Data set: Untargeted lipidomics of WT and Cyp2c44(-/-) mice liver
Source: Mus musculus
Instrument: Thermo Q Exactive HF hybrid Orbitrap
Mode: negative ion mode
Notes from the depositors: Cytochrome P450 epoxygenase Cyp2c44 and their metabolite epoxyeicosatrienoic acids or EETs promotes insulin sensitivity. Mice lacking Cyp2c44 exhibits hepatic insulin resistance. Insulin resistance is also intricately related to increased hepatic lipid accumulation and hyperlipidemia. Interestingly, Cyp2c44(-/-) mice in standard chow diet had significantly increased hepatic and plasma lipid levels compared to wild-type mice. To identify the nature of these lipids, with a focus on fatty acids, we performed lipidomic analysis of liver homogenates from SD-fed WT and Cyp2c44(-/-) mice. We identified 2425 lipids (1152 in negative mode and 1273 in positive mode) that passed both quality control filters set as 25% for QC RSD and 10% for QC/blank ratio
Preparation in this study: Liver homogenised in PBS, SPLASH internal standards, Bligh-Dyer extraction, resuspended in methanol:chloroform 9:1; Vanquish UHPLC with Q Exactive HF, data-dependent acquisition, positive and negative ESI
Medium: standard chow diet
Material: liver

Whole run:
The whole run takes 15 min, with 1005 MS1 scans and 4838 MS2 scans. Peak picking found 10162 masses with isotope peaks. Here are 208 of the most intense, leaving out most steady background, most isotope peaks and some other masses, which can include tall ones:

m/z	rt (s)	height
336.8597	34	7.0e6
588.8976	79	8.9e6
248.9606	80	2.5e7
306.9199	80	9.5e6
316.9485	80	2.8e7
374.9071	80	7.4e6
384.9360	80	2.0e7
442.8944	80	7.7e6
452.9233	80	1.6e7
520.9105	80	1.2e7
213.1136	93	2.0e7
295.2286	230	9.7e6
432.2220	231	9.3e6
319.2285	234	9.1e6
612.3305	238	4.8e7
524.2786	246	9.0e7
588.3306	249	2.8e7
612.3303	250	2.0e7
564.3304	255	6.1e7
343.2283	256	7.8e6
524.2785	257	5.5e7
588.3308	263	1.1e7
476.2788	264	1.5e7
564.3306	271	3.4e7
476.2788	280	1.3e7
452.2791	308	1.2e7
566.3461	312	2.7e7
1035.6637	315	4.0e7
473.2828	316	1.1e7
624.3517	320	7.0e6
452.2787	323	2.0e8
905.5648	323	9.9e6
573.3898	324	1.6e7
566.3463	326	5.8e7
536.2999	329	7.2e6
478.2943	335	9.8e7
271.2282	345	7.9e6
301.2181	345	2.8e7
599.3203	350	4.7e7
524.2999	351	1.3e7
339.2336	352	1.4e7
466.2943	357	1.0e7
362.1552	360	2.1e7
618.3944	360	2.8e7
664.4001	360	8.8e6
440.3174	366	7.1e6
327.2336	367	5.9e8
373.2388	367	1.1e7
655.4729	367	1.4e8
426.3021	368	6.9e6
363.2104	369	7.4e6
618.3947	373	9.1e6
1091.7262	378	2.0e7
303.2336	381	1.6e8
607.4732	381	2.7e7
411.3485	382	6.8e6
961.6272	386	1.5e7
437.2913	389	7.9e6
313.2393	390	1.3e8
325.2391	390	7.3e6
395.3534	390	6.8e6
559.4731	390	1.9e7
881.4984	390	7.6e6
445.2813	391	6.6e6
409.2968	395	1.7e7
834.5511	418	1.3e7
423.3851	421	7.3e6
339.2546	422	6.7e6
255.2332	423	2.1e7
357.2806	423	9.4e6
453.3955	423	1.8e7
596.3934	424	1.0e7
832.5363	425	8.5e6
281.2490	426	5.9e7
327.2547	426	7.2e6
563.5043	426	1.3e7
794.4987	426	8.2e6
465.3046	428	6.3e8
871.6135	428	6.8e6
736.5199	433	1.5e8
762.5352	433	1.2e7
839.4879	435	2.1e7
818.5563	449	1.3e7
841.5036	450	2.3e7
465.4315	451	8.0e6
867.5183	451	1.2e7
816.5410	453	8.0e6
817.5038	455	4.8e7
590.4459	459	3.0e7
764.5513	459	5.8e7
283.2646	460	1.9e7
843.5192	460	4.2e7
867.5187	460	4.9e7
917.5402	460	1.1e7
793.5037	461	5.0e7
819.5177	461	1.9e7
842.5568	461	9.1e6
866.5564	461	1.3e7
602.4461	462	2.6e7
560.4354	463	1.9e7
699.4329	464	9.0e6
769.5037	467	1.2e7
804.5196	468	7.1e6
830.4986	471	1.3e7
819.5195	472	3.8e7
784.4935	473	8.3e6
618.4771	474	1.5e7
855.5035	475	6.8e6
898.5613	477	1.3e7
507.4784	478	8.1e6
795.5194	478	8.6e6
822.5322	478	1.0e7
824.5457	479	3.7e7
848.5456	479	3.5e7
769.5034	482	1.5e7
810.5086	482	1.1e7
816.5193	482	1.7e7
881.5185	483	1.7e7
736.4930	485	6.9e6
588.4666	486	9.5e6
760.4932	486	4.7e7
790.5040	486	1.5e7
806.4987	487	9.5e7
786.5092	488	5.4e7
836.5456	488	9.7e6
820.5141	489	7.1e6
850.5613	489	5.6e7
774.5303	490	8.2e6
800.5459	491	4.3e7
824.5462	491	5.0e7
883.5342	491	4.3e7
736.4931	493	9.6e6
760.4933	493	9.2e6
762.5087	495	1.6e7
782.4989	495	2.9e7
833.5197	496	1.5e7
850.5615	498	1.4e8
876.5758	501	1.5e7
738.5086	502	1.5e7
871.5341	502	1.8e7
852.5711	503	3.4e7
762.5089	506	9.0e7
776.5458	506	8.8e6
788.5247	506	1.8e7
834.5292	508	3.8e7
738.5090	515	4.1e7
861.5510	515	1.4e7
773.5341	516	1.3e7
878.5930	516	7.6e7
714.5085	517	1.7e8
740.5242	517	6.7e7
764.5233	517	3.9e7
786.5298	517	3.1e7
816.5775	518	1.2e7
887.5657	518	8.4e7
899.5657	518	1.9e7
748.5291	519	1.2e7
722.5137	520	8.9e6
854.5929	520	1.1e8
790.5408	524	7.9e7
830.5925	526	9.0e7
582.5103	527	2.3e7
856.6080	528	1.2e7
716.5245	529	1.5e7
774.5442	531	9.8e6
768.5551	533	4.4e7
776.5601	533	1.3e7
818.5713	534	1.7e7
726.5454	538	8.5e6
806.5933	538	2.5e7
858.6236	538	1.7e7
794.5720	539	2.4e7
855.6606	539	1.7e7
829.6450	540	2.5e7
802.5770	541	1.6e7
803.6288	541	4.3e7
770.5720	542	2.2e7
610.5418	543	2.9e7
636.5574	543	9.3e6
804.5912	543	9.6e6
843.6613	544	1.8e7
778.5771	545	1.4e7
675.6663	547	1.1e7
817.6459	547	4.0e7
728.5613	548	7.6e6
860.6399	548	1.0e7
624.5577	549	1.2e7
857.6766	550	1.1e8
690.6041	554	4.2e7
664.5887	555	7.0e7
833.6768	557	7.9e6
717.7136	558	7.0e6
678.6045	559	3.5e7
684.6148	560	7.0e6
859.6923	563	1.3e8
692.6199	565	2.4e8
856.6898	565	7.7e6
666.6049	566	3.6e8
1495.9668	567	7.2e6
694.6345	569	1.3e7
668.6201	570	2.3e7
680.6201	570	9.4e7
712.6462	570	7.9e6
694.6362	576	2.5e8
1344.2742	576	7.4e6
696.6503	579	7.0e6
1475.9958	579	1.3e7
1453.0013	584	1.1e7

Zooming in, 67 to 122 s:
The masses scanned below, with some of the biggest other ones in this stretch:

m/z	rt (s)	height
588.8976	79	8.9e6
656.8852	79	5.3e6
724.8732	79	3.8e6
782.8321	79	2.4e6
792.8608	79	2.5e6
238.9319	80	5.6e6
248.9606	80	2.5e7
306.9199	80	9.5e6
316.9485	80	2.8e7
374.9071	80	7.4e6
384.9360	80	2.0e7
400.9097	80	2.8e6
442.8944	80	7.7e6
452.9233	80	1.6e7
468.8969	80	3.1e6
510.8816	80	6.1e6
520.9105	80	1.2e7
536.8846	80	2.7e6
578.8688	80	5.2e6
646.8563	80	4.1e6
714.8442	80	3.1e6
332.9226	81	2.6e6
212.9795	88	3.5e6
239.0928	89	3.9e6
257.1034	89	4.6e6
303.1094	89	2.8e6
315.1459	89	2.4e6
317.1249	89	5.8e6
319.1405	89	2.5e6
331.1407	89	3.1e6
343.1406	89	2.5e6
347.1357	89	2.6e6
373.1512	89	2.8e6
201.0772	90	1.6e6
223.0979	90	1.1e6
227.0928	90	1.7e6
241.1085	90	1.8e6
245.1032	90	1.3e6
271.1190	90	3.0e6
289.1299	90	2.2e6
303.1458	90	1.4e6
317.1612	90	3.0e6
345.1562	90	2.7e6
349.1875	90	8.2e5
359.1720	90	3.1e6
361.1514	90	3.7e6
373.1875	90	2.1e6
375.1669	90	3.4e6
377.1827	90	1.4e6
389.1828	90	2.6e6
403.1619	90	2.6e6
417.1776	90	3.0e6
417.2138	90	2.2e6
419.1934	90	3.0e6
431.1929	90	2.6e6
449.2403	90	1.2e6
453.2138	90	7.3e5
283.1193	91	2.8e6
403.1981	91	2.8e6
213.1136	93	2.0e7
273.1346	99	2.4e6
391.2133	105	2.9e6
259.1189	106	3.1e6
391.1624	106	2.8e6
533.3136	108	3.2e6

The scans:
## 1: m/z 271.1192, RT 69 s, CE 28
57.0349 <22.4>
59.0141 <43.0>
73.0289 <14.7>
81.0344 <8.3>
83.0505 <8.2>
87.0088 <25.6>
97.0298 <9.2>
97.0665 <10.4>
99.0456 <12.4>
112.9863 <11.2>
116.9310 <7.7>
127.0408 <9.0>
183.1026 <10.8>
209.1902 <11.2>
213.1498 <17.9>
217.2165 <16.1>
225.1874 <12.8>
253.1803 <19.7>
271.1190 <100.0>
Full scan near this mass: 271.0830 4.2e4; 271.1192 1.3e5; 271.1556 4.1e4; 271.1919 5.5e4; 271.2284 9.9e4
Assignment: Composition C13H19O6-; not identified further. Estimated probability 0.98.
Peaks:
  57.0349: C3H5O-
  59.0141: C2H3O2-
  73.0289: C3H5O2-
  81.0344: C5H5O-
  83.0505: C5H7O-
  87.0088: C3H3O3-
  97.0298: C5H5O2-
  97.0665: C6H9O-
  99.0456: C5H7O2-
  127.0408: C6H7O3-
  183.1026: C10H15O3- (loss of C3H4O3)
  271.1190: C13H19O6- precursor

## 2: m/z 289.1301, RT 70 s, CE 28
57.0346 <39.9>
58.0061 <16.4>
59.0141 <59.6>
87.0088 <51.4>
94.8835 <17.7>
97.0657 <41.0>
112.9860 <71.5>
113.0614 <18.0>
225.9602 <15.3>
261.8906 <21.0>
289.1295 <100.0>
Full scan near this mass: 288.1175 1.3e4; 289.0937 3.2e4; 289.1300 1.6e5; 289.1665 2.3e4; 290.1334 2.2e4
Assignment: Tentative composition C13H21O7-. Estimated probability 0.73.
Peaks:
  57.0346: C3H5O-
  59.0141: C2H3O2-
  87.0088: C3H3O3-
  97.0657: C6H9O-
  113.0614: C6H9O2-
  289.1295: C13H21O7- precursor

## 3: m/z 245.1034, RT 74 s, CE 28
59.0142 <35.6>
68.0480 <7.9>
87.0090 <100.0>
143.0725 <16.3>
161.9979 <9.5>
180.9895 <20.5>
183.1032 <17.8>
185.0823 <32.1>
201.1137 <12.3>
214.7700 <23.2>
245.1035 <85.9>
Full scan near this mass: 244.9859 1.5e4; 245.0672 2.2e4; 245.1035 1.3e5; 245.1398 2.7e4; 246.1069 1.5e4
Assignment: Composition C11H17O6-; not identified further. Estimated probability 1.00.
Peaks:
  59.0142: C2H3O2-
  87.0090: C3H3O3-
  143.0725: C7H11O3-
  183.1032: C10H15O3- (loss of CH2O3)
  185.0823: C9H13O4- (loss of C2H4O2)
  201.1137: C10H17O4- (loss of CO2)
  245.1035: C11H17O6- precursor

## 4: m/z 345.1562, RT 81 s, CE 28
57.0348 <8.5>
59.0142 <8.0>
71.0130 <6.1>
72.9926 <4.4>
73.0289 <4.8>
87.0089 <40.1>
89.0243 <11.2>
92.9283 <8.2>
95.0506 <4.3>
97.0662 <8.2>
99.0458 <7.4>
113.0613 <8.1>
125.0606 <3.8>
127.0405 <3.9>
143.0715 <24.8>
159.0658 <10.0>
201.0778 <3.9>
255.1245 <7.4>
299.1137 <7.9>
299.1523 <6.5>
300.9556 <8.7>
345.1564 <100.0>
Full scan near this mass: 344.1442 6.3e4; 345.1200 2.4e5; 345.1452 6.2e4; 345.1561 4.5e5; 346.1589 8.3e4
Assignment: Composition C16H25O8-; not identified further. Estimated probability 0.94.
Peaks:
  57.0348: C3H5O-
  59.0142: C2H3O2-
  71.0130: C3H3O2-
  72.9926: C2HO3-
  73.0289: C3H5O2-
  87.0089: C3H3O3-
  89.0243: C3H5O3-
  95.0506: C6H7O-
  97.0662: C6H9O-
  99.0458: C5H7O2-
  113.0613: C6H9O2-
  125.0606: C7H9O2-
  127.0405: C6H7O3-
  143.0715: C7H11O3-
  159.0658: C7H11O4-
  201.0778: C9H13O5-
  255.1245: C13H19O5- (loss of C3H6O3)
  299.1137: C14H19O7- (loss of C2H6O)
  345.1564: C16H25O8- precursor

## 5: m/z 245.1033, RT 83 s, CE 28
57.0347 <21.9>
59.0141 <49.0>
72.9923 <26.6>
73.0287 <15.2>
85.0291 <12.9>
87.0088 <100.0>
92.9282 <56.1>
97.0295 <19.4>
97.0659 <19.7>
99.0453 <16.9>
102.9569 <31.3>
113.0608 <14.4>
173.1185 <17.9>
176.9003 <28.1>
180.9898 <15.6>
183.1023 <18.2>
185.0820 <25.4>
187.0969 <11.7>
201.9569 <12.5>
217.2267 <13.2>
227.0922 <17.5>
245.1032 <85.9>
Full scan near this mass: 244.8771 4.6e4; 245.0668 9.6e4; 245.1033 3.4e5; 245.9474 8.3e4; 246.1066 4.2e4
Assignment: Composition C11H17O6-; not identified further. Estimated probability 0.99.
Peaks:
  57.0347: C3H5O-
  59.0141: C2H3O2-
  72.9923: C2HO3-
  73.0287: C3H5O2-
  85.0291: C4H5O2-
  87.0088: C3H3O3-
  97.0295: C5H5O2-
  97.0659: C6H9O-
  99.0453: C5H7O2-
  113.0608: C6H9O2-
  173.1185: C9H17O3- (loss of C2O3)
  183.1023: C10H15O3- (loss of CH2O3)
  185.0820: C9H13O4- (loss of C2H4O2)
  187.0969: C9H15O4- (loss of C2H2O2)
  227.0922: C11H15O5- (loss of H2O)
  245.1032: C11H17O6- precursor

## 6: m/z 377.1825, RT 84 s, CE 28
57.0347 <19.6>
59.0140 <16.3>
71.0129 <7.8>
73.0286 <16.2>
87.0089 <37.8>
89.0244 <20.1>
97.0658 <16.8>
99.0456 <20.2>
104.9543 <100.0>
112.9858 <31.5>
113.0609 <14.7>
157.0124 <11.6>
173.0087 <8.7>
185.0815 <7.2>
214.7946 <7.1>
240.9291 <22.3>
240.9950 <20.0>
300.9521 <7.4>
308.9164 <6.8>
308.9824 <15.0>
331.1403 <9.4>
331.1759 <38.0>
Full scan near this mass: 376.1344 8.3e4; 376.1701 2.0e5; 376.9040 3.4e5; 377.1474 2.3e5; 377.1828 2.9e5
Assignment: Tentative composition C17H29O9-. Much of the strong signal is not assigned to this ion. The spectrum may be mixed.

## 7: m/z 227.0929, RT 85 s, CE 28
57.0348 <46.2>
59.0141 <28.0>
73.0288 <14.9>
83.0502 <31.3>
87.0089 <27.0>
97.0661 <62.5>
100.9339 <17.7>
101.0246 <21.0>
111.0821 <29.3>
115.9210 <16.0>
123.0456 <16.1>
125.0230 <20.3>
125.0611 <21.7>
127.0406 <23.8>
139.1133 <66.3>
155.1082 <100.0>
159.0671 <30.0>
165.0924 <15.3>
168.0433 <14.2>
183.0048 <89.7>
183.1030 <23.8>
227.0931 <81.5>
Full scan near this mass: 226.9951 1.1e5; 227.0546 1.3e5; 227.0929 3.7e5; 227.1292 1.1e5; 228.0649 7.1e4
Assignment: Composition C11H15O5-; not identified further. Estimated probability 1.00.
Peaks:
  57.0348: C3H5O-
  59.0141: C2H3O2-
  73.0288: C3H5O2-
  83.0502: C5H7O-
  87.0089: C3H3O3-
  97.0661: C6H9O-
  101.0246: C4H5O3-
  111.0821: C7H11O-
  123.0456: C7H7O2-
  125.0611: C7H9O2-
  127.0406: C6H7O3-
  139.1133: C9H15O- (loss of C2O4)
  155.1082: C9H15O2- (loss of C2O3)
  159.0671: C7H11O4- (loss of C4H4O)
  165.0924: C10H13O2- (loss of CH2O3)
  168.0433: C8H8O4-•
  183.1030: C10H15O3- (loss of CO2)
  227.0931: C11H15O5- precursor

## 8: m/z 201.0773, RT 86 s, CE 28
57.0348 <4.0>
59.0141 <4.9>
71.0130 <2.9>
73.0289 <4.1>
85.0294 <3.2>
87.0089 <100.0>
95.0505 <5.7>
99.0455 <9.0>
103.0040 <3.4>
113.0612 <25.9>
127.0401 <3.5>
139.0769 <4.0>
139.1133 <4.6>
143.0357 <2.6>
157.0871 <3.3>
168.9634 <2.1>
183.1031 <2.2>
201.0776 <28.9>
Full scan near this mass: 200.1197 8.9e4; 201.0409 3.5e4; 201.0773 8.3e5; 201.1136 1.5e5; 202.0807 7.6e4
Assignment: Tentative composition C9H13O5-. Estimated probability 0.85.
Peaks:
  57.0348: C3H5O-
  59.0141: C2H3O2-
  73.0289: C3H5O2-
  87.0089: C3H3O3-
  95.0505: C6H7O-
  99.0455: C5H7O2-
  113.0612: C6H9O2- (loss of C3H4O3)
  201.0776: C9H13O5- precursor

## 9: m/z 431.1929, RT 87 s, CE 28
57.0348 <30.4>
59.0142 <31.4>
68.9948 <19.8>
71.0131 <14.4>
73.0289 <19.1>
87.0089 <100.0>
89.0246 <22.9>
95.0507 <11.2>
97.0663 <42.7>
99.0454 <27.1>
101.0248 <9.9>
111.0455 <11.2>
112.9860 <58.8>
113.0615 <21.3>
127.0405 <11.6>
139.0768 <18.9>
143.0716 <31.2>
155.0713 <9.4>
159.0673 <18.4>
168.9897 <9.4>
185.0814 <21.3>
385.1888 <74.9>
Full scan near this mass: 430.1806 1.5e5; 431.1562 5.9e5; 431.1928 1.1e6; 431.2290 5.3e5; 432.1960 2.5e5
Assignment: Composition C20H31O10-; not identified further. Estimated probability 0.97.
Peaks:
  57.0348: C3H5O-
  59.0142: C2H3O2-
  71.0131: C3H3O2-
  73.0289: C3H5O2-
  87.0089: C3H3O3-
  89.0246: C3H5O3-
  95.0507: C6H7O-
  97.0663: C6H9O-
  99.0454: C5H7O2-
  101.0248: C4H5O3-
  111.0455: C6H7O2-
  113.0615: C6H9O2-
  127.0405: C6H7O3-
  139.0768: C8H11O2-
  143.0716: C7H11O3-
  155.0713: C8H11O3-
  159.0673: C7H11O4-
  185.0814: C9H13O4-
  385.1888: C19H29O8- (loss of CH2O2)

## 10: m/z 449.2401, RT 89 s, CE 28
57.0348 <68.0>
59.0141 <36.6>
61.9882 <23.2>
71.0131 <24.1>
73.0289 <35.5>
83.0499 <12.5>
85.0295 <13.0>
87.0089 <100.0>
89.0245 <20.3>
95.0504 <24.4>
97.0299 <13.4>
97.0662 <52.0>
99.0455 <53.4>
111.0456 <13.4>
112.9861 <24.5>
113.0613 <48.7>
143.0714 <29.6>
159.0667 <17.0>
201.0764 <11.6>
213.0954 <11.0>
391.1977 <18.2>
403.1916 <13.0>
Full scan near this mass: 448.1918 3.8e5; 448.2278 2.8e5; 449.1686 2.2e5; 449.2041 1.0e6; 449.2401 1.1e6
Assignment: Tentative composition C21H37O10-. The call may need more than this one scan. Estimated probability 0.73. The spectrum may be mixed.
Peaks:
  57.0348: C3H5O-
  59.0141: C2H3O2-
  71.0131: C3H3O2-
  73.0289: C3H5O2-
  83.0499: C5H7O-
  85.0295: C4H5O2-
  87.0089: C3H3O3-
  89.0245: C3H5O3-
  95.0504: C6H7O-
  97.0299: C5H5O2-
  97.0662: C6H9O-
  99.0455: C5H7O2-
  111.0456: C6H7O2-
  113.0613: C6H9O2-
  143.0714: C7H11O3-
  159.0667: C7H11O4-
  201.0764: C9H13O5-
  391.1977: C18H31O9- (loss of C3H6O)

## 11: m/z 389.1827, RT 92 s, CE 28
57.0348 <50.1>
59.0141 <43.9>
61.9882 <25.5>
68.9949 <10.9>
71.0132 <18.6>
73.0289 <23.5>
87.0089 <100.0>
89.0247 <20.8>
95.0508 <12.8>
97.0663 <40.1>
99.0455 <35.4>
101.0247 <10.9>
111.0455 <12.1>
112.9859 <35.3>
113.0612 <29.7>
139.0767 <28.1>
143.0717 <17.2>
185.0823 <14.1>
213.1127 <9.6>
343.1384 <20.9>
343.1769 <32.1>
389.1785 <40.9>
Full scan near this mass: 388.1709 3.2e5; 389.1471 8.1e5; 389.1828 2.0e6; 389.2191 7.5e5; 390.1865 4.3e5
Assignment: Composition C18H29O9-; not identified further. Estimated probability 1.00.
Peaks:
  57.0348: C3H5O-
  59.0141: C2H3O2-
  71.0132: C3H3O2-
  73.0289: C3H5O2-
  87.0089: C3H3O3-
  89.0247: C3H5O3-
  95.0508: C6H7O-
  97.0663: C6H9O-
  99.0455: C5H7O2-
  101.0247: C4H5O3-
  111.0455: C6H7O2-
  113.0612: C6H9O2-
  139.0767: C8H11O2-
  143.0717: C7H11O3-
  185.0823: C9H13O4-
  213.1127: C11H17O4-
  343.1769: C17H27O7- (loss of CH2O2)
  389.1785: C18H29O9- precursor

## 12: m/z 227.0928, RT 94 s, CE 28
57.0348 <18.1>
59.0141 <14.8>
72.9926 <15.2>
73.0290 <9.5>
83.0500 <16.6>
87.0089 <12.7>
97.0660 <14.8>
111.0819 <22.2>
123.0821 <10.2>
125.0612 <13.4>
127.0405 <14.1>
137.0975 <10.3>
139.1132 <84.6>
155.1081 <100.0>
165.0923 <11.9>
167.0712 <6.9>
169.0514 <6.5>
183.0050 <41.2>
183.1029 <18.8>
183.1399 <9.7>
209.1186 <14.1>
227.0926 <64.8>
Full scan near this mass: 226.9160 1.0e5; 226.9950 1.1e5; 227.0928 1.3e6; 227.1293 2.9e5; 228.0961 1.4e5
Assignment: C11H15O5-; most likely C11H16O5 as [M-H]-. No structure assigned. Estimated probability 0.98.
Peaks:
  57.0348: C3H5O-
  59.0141: C2H3O2-
  72.9926: C2HO3-
  73.0290: C3H5O2-
  83.0500: C5H7O-
  87.0089: C3H3O3-
  97.0660: C6H9O-
  111.0819: C7H11O-
  123.0821: C8H11O-
  125.0612: C7H9O2-
  127.0405: C6H7O3-
  137.0975: C9H13O- (loss of C2H2O4)
  139.1132: C9H15O- (loss of C2O4)
  155.1081: C9H15O2- (loss of C2O3)
  165.0923: C10H13O2- (loss of CH2O3)
  167.0712: C9H11O3- (loss of C2H4O2)
  169.0514: C8H9O4- (loss of C3H6O)
  183.1029: C10H15O3- (loss of CO2)
  227.0926: C11H15O5- precursor

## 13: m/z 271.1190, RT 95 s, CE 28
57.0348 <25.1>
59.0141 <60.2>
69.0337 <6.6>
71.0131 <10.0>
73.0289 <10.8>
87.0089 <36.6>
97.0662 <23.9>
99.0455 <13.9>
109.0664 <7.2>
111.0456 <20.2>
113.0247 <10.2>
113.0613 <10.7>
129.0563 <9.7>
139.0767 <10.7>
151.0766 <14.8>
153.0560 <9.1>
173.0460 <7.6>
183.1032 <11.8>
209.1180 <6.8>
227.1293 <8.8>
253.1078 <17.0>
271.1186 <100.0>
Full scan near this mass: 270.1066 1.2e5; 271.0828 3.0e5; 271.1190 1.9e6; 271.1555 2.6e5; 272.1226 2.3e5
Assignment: Composition C13H19O6-; not identified further. Estimated probability 0.98.
Peaks:
  57.0348: C3H5O-
  59.0141: C2H3O2-
  69.0337: C4H5O-
  71.0131: C3H3O2-
  73.0289: C3H5O2-
  87.0089: C3H3O3-
  97.0662: C6H9O-
  99.0455: C5H7O2-
  109.0664: C7H9O-
  111.0456: C6H7O2-
  113.0247: C5H5O3-
  113.0613: C6H9O2-
  129.0563: C6H9O3-
  139.0767: C8H11O2-
  151.0766: C9H11O2-
  153.0560: C8H9O3-
  173.0460: C7H9O5- (loss of C6H10O)
  183.1032: C10H15O3- (loss of C3H4O3)
  209.1180: C12H17O3- (loss of CH2O3)
  227.1293: C12H19O4- (loss of CO2)
  253.1078: C13H17O5- (loss of H2O)
  271.1186: C13H19O6- precursor

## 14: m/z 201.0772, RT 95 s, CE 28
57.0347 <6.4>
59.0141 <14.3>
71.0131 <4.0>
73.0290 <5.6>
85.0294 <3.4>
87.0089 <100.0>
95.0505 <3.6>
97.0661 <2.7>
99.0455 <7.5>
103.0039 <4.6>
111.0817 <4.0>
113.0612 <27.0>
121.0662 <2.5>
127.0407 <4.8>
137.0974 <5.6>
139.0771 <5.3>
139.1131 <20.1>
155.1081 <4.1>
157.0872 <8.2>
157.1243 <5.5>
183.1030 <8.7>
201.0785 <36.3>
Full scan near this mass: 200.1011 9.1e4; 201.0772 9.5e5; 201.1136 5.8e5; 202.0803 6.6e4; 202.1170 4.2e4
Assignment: Tentative composition C9H13O5-. Estimated probability 0.85.
Peaks:
  57.0347: C3H5O-
  59.0141: C2H3O2-
  73.0290: C3H5O2-
  87.0089: C3H3O3-
  99.0455: C5H7O2-
  103.0039: C3H3O4- (loss of C6H10O)
  113.0612: C6H9O2- (loss of C3H4O3)
  127.0407: C6H7O3- (loss of C3H6O2)
  139.0771: C8H11O2- (loss of CH2O3)
  157.0872: C8H13O3- (loss of CO2)
  201.0785: C9H13O5- precursor

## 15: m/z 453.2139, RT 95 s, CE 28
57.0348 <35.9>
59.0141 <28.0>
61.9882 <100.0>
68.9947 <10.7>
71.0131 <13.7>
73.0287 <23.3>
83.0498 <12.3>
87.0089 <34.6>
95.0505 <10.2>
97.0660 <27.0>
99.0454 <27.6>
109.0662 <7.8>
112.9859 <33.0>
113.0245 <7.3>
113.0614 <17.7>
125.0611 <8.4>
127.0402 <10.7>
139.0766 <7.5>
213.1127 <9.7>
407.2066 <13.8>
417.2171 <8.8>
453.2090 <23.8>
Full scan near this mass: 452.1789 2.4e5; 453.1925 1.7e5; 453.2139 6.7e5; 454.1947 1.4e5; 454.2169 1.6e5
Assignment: Tentative composition C23H33O9-. Estimated probability 0.59. The spectrum may be mixed.
Peaks:
  57.0348: C3H5O-
  59.0141: C2H3O2-
  71.0131: C3H3O2-
  73.0287: C3H5O2-
  83.0498: C5H7O-
  87.0089: C3H3O3-
  95.0505: C6H7O-
  97.0660: C6H9O-
  99.0454: C5H7O2-
  109.0662: C7H9O-
  113.0245: C5H5O3-
  113.0614: C6H9O2-
  125.0611: C7H9O2-
  127.0402: C6H7O3-
  139.0766: C8H11O2-
  213.1127: C11H17O4-
  407.2066: C22H31O7- (loss of CH2O2)
  453.2090: C23H33O9- precursor

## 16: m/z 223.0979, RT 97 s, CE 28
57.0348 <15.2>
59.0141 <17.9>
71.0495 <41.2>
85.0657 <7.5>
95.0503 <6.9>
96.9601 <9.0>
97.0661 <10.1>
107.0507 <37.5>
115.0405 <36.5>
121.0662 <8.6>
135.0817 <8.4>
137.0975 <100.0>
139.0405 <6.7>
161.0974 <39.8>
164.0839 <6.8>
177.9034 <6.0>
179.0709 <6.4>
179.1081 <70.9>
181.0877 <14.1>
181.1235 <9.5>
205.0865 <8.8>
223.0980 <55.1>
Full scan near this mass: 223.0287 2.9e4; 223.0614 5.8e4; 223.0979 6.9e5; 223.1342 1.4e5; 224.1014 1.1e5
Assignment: C12H15O4-; most likely C12H16O4 as [M-H]-. No structure assigned. Estimated probability 0.99.
Peaks:
  57.0348: C3H5O-
  59.0141: C2H3O2-
  71.0495: C4H7O-
  85.0657: C5H9O-
  95.0503: C6H7O-
  97.0661: C6H9O-
  107.0507: C7H7O-
  115.0405: C5H7O3-
  121.0662: C8H9O-
  135.0817: C9H11O- (loss of C3H4O3)
  137.0975: C9H13O- (loss of C3H2O3)
  139.0405: C7H7O3- (loss of C5H8O)
  161.0974: C11H13O- (loss of CH2O3)
  179.0709: C10H11O3- (loss of C2H4O)
  179.1081: C11H15O2- (loss of CO2)
  181.0877: C10H13O3- (loss of C2H2O)
  205.0865: C12H13O3- (loss of H2O)
  223.0980: C12H15O4- precursor

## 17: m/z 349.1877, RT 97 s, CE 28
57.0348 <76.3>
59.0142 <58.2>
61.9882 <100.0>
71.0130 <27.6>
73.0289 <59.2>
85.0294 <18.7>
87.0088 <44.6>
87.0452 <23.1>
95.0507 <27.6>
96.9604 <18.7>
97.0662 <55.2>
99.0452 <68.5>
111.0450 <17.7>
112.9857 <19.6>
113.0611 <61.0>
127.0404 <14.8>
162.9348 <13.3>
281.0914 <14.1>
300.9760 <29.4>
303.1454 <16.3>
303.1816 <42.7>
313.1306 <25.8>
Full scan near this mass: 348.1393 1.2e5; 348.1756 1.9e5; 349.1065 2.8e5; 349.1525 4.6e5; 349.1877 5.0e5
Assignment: Tentative composition C16H29O8-. Estimated probability 0.59. The spectrum may be mixed.
Peaks:
  57.0348: C3H5O-
  59.0142: C2H3O2-
  71.0130: C3H3O2-
  73.0289: C3H5O2-
  85.0294: C4H5O2-
  87.0088: C3H3O3-
  87.0452: C4H7O2-
  95.0507: C6H7O-
  97.0662: C6H9O-
  99.0452: C5H7O2-
  111.0450: C6H7O2-
  113.0611: C6H9O2-
  127.0404: C6H7O3-
  303.1454: C14H23O7- (loss of C2H6O)
  303.1816: C15H27O6- (loss of CH2O2)

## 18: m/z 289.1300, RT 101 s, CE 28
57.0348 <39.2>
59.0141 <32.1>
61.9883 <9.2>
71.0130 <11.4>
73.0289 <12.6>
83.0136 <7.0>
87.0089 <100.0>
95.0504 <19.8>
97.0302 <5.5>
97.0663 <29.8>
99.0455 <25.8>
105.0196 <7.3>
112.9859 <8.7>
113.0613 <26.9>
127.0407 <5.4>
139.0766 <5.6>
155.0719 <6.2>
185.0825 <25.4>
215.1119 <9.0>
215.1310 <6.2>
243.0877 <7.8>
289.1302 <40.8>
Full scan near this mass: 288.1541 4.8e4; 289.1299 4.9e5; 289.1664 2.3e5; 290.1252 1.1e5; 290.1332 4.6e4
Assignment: Tentative composition C13H21O7-. Estimated probability 0.73.
Peaks:
  57.0348: C3H5O-
  59.0141: C2H3O2-
  71.0130: C3H3O2-
  73.0289: C3H5O2-
  83.0136: C4H3O2-
  87.0089: C3H3O3-
  95.0504: C6H7O-
  97.0302: C5H5O2-
  97.0663: C6H9O-
  99.0455: C5H7O2-
  105.0196: C3H5O4-
  113.0613: C6H9O2-
  127.0407: C6H7O3-
  139.0766: C8H11O2-
  155.0719: C8H11O3-
  185.0825: C9H13O4-
  243.0877: C11H15O6- (loss of C2H6O)
  289.1302: C13H21O7- precursor

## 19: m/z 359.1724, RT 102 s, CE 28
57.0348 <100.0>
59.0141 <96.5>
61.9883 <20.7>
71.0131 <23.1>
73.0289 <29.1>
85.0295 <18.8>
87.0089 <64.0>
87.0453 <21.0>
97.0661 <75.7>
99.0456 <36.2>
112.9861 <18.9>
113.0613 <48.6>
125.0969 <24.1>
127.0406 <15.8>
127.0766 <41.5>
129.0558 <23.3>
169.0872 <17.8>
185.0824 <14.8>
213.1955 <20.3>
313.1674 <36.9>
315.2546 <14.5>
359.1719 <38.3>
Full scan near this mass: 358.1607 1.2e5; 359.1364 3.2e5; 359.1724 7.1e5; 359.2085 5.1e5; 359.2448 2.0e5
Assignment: Composition C17H27O8-; not identified further. This scan alone may not settle the call. Estimated probability 0.96. The spectrum may be mixed.
Peaks:
  57.0348: C3H5O-
  59.0141: C2H3O2-
  71.0131: C3H3O2-
  73.0289: C3H5O2-
  85.0295: C4H5O2-
  87.0089: C3H3O3-
  87.0453: C4H7O2-
  97.0661: C6H9O-
  99.0456: C5H7O2-
  113.0613: C6H9O2-
  125.0969: C8H13O-
  127.0406: C6H7O3-
  127.0766: C7H11O2-
  129.0558: C6H9O3-
  169.0872: C9H13O3-
  185.0824: C9H13O4-
  313.1674: C16H25O6- (loss of CH2O2)
  359.1719: C17H27O8- precursor

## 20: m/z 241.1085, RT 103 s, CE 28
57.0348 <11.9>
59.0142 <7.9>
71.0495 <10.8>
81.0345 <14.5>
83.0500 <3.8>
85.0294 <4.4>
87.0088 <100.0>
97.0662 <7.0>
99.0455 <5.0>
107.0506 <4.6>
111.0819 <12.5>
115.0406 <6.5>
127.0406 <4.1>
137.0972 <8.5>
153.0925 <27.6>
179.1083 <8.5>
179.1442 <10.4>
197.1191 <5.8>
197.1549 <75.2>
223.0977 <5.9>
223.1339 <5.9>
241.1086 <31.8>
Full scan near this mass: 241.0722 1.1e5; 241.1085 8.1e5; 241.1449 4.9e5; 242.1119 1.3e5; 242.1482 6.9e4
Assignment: Composition C12H17O5-; not identified further. Estimated probability 0.99.
Peaks:
  57.0348: C3H5O-
  59.0142: C2H3O2-
  71.0495: C4H7O-
  81.0345: C5H5O-
  85.0294: C4H5O2-
  87.0088: C3H3O3-
  97.0662: C6H9O-
  99.0455: C5H7O2-
  107.0506: C7H7O-
  111.0819: C7H11O-
  115.0406: C5H7O3-
  127.0406: C6H7O3-
  137.0972: C9H13O-
  153.0925: C9H13O2- (loss of C3H4O3)
  179.1083: C11H15O2- (loss of CH2O3)
  197.1191: C11H17O3- (loss of CO2)
  223.0977: C12H15O4- (loss of H2O)
  241.1086: C12H17O5- precursor

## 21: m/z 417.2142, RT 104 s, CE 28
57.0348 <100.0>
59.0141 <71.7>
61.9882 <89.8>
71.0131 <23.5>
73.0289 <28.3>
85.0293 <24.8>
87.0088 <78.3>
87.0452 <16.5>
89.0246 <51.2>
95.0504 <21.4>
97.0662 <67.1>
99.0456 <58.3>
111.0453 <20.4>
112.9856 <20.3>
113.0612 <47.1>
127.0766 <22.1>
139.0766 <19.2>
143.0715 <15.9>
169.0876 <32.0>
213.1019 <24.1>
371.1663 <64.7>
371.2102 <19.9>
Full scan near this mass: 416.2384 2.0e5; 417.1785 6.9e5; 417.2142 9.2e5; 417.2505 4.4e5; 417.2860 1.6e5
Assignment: Tentative composition C20H33O9-. This scan alone may not settle the call. Estimated probability 0.86. The spectrum may be mixed.
Peaks:
  57.0348: C3H5O-
  59.0141: C2H3O2-
  71.0131: C3H3O2-
  73.0289: C3H5O2-
  85.0293: C4H5O2-
  87.0088: C3H3O3-
  87.0452: C4H7O2-
  89.0246: C3H5O3-
  95.0504: C6H7O-
  97.0662: C6H9O-
  99.0456: C5H7O2-
  111.0453: C6H7O2-
  113.0612: C6H9O2-
  127.0766: C7H11O2-
  139.0766: C8H11O2-
  143.0715: C7H11O3-
  169.0876: C9H13O3-

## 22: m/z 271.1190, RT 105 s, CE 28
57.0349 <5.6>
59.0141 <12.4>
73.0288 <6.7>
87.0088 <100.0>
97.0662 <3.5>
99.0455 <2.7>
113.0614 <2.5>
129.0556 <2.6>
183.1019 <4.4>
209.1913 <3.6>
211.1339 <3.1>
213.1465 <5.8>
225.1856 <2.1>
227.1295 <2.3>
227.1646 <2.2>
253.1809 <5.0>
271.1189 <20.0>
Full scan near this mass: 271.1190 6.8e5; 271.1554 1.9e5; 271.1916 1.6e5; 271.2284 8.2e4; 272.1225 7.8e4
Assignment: Composition C13H19O6-; not identified further. Estimated probability 0.97.
Peaks:
  57.0349: C3H5O-
  59.0141: C2H3O2-
  73.0288: C3H5O2-
  87.0088: C3H3O3-
  271.1189: C13H19O6- precursor

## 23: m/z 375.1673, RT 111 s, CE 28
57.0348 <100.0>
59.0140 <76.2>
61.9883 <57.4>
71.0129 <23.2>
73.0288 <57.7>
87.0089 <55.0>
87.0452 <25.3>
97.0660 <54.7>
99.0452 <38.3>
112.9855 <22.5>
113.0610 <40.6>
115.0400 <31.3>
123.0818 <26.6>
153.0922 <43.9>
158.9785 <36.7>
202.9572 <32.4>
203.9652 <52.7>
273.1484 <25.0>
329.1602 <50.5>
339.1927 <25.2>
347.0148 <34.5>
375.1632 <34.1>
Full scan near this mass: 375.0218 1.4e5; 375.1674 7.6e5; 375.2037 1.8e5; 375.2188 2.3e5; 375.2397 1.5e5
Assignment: Tentative composition C17H27O9-. Estimated probability 0.51. The spectrum may be mixed.
Peaks:
  57.0348: C3H5O-
  59.0140: C2H3O2-
  73.0288: C3H5O2-
  87.0089: C3H3O3-
  87.0452: C4H7O2-
  97.0660: C6H9O-
  99.0452: C5H7O2-
  113.0610: C6H9O2-
  115.0400: C5H7O3-
  123.0818: C8H11O-
  153.0922: C9H13O2-
  329.1602: C16H25O7- (loss of CH2O2)
  375.1632: C17H27O9- precursor

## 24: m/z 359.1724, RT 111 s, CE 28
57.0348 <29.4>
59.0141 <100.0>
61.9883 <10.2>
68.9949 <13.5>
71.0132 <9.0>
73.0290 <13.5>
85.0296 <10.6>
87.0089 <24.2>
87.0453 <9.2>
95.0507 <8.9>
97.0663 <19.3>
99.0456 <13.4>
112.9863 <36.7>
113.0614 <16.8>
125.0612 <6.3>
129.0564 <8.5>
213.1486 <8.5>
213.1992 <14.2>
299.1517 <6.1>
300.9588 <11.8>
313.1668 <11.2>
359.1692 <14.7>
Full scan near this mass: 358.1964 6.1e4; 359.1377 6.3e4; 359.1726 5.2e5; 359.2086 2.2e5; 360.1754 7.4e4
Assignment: Tentative composition C17H27O8-. The call may need more than this one scan. Estimated probability 0.61.
Peaks:
  57.0348: C3H5O-
  59.0141: C2H3O2-
  71.0132: C3H3O2-
  73.0290: C3H5O2-
  85.0296: C4H5O2-
  87.0089: C3H3O3-
  87.0453: C4H7O2-
  95.0507: C6H7O-
  97.0663: C6H9O-
  99.0456: C5H7O2-
  113.0614: C6H9O2-
  125.0612: C7H9O2-
  129.0564: C6H9O3-
  299.1517: C15H23O6- (loss of C2H4O2)
  313.1668: C16H25O6- (loss of CH2O2)
  359.1692: C17H27O8- precursor

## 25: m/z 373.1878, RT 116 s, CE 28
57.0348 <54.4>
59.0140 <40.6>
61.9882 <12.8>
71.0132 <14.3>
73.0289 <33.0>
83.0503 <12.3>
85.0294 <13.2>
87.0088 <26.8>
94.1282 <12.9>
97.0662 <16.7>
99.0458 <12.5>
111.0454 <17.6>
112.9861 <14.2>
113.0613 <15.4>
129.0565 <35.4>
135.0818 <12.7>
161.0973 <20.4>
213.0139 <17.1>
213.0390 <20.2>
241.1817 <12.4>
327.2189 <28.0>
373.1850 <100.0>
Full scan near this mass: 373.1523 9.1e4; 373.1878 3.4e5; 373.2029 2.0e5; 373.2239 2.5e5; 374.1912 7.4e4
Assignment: Tentative formulas, best first: C18H29O8- 0.80; C19H25N4O4- 0.09. If C18H29O8-: assigned product ions: 241.1817 C14H25O3-, 161.0973 C11H13O-, 135.0818 C9H11O-, 129.0565 C6H9O3-, 113.0613 C6H9O2-, 111.0454 C6H7O2-, 99.0458 C5H7O2-, 97.0662 C6H9O-, 87.0088 C3H3O3-, 85.0294 C4H5O2-, 83.0503 C5H7O-, 73.0289 C3H5O2-, 71.0132 C3H3O2-, 59.0140 C2H3O2-, 57.0348 C3H5O-. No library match. The spectrum may be mixed.

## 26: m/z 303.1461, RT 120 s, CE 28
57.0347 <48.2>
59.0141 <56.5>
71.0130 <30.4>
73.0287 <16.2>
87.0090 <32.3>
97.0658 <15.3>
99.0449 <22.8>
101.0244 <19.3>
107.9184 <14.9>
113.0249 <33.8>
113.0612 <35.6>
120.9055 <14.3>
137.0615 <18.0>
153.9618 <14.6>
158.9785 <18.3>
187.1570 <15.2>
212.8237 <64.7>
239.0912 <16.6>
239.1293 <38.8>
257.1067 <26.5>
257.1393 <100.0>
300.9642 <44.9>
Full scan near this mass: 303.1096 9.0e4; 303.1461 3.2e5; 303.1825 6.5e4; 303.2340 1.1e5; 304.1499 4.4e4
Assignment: Tentative composition C14H23O7-. Estimated probability 0.51. The spectrum may be mixed.
Peaks:
  57.0347: C3H5O-
  59.0141: C2H3O2-
  71.0130: C3H3O2-
  73.0287: C3H5O2-
  87.0090: C3H3O3-
  97.0658: C6H9O-
  99.0449: C5H7O2-
  101.0244: C4H5O3-
  113.0249: C5H5O3-
  113.0612: C6H9O2-
  137.0615: C8H9O2-
  239.1293: C13H19O4- (loss of CH2O2 + H2O)
  257.1393: C13H21O5- (loss of CH2O2)

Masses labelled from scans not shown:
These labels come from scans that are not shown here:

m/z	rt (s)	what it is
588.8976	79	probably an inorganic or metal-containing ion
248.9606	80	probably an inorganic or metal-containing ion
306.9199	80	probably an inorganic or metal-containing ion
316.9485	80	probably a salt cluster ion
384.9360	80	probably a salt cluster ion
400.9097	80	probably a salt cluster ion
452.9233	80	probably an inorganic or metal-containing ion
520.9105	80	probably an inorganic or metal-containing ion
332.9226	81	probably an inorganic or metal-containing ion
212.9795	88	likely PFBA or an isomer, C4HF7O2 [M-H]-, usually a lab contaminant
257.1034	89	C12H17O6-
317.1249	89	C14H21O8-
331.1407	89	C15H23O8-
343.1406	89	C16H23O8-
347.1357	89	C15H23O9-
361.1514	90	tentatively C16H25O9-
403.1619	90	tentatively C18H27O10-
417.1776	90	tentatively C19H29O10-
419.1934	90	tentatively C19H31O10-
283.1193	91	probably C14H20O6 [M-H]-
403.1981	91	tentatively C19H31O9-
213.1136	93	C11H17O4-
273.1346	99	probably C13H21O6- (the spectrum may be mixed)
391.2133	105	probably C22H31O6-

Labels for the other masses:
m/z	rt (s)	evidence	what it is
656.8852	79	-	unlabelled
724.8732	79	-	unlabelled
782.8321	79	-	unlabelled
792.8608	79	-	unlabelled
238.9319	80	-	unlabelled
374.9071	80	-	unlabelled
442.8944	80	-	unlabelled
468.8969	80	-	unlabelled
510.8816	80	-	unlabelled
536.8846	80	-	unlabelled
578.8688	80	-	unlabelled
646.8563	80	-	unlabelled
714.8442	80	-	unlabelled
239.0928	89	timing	probably [M-H-H2O]- of the molecule that gives 257.1034 (C12H18O6)
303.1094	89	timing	probably [M+HCOO]- of the molecule that gives 257.1034 (C12H18O6)
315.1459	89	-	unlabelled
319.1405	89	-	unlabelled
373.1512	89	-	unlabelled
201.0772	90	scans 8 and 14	tentatively C9H13O5-
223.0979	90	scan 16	probably C12H16O4 [M-H]-
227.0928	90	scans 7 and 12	probably C11H16O5 [M-H]-
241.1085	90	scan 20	C12H17O5-
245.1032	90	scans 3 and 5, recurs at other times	C11H17O6- (perhaps background, or a peak's tail)
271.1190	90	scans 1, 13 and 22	C13H19O6-
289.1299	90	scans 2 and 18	tentatively C13H21O7-
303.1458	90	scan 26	tentatively C14H23O7- (the spectrum may be mixed)
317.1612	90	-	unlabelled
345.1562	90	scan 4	C16H25O8-
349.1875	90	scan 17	tentatively C16H29O8- (the spectrum may be mixed)
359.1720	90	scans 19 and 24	probably C17H27O8- (the spectrum may be mixed)
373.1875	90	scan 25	unlabelled
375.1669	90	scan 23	tentatively C17H27O9- (the spectrum may be mixed)
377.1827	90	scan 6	tentatively C17H29O9- (the spectrum may be mixed)
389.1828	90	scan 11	C18H29O9-
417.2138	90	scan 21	tentatively C20H33O9- (the spectrum may be mixed)
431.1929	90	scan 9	C20H31O10-
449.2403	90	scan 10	tentatively C21H37O10- (the spectrum may be mixed)
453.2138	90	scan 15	tentatively C23H33O9- (the spectrum may be mixed)
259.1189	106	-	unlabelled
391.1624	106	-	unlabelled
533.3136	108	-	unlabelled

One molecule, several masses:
- At 89 s, 3 masses probably come from one molecule, C12H18O6: 257.1034 [M-H]-, 303.1094 [M+HCOO]- and 239.0928 [M-H-H2O]-.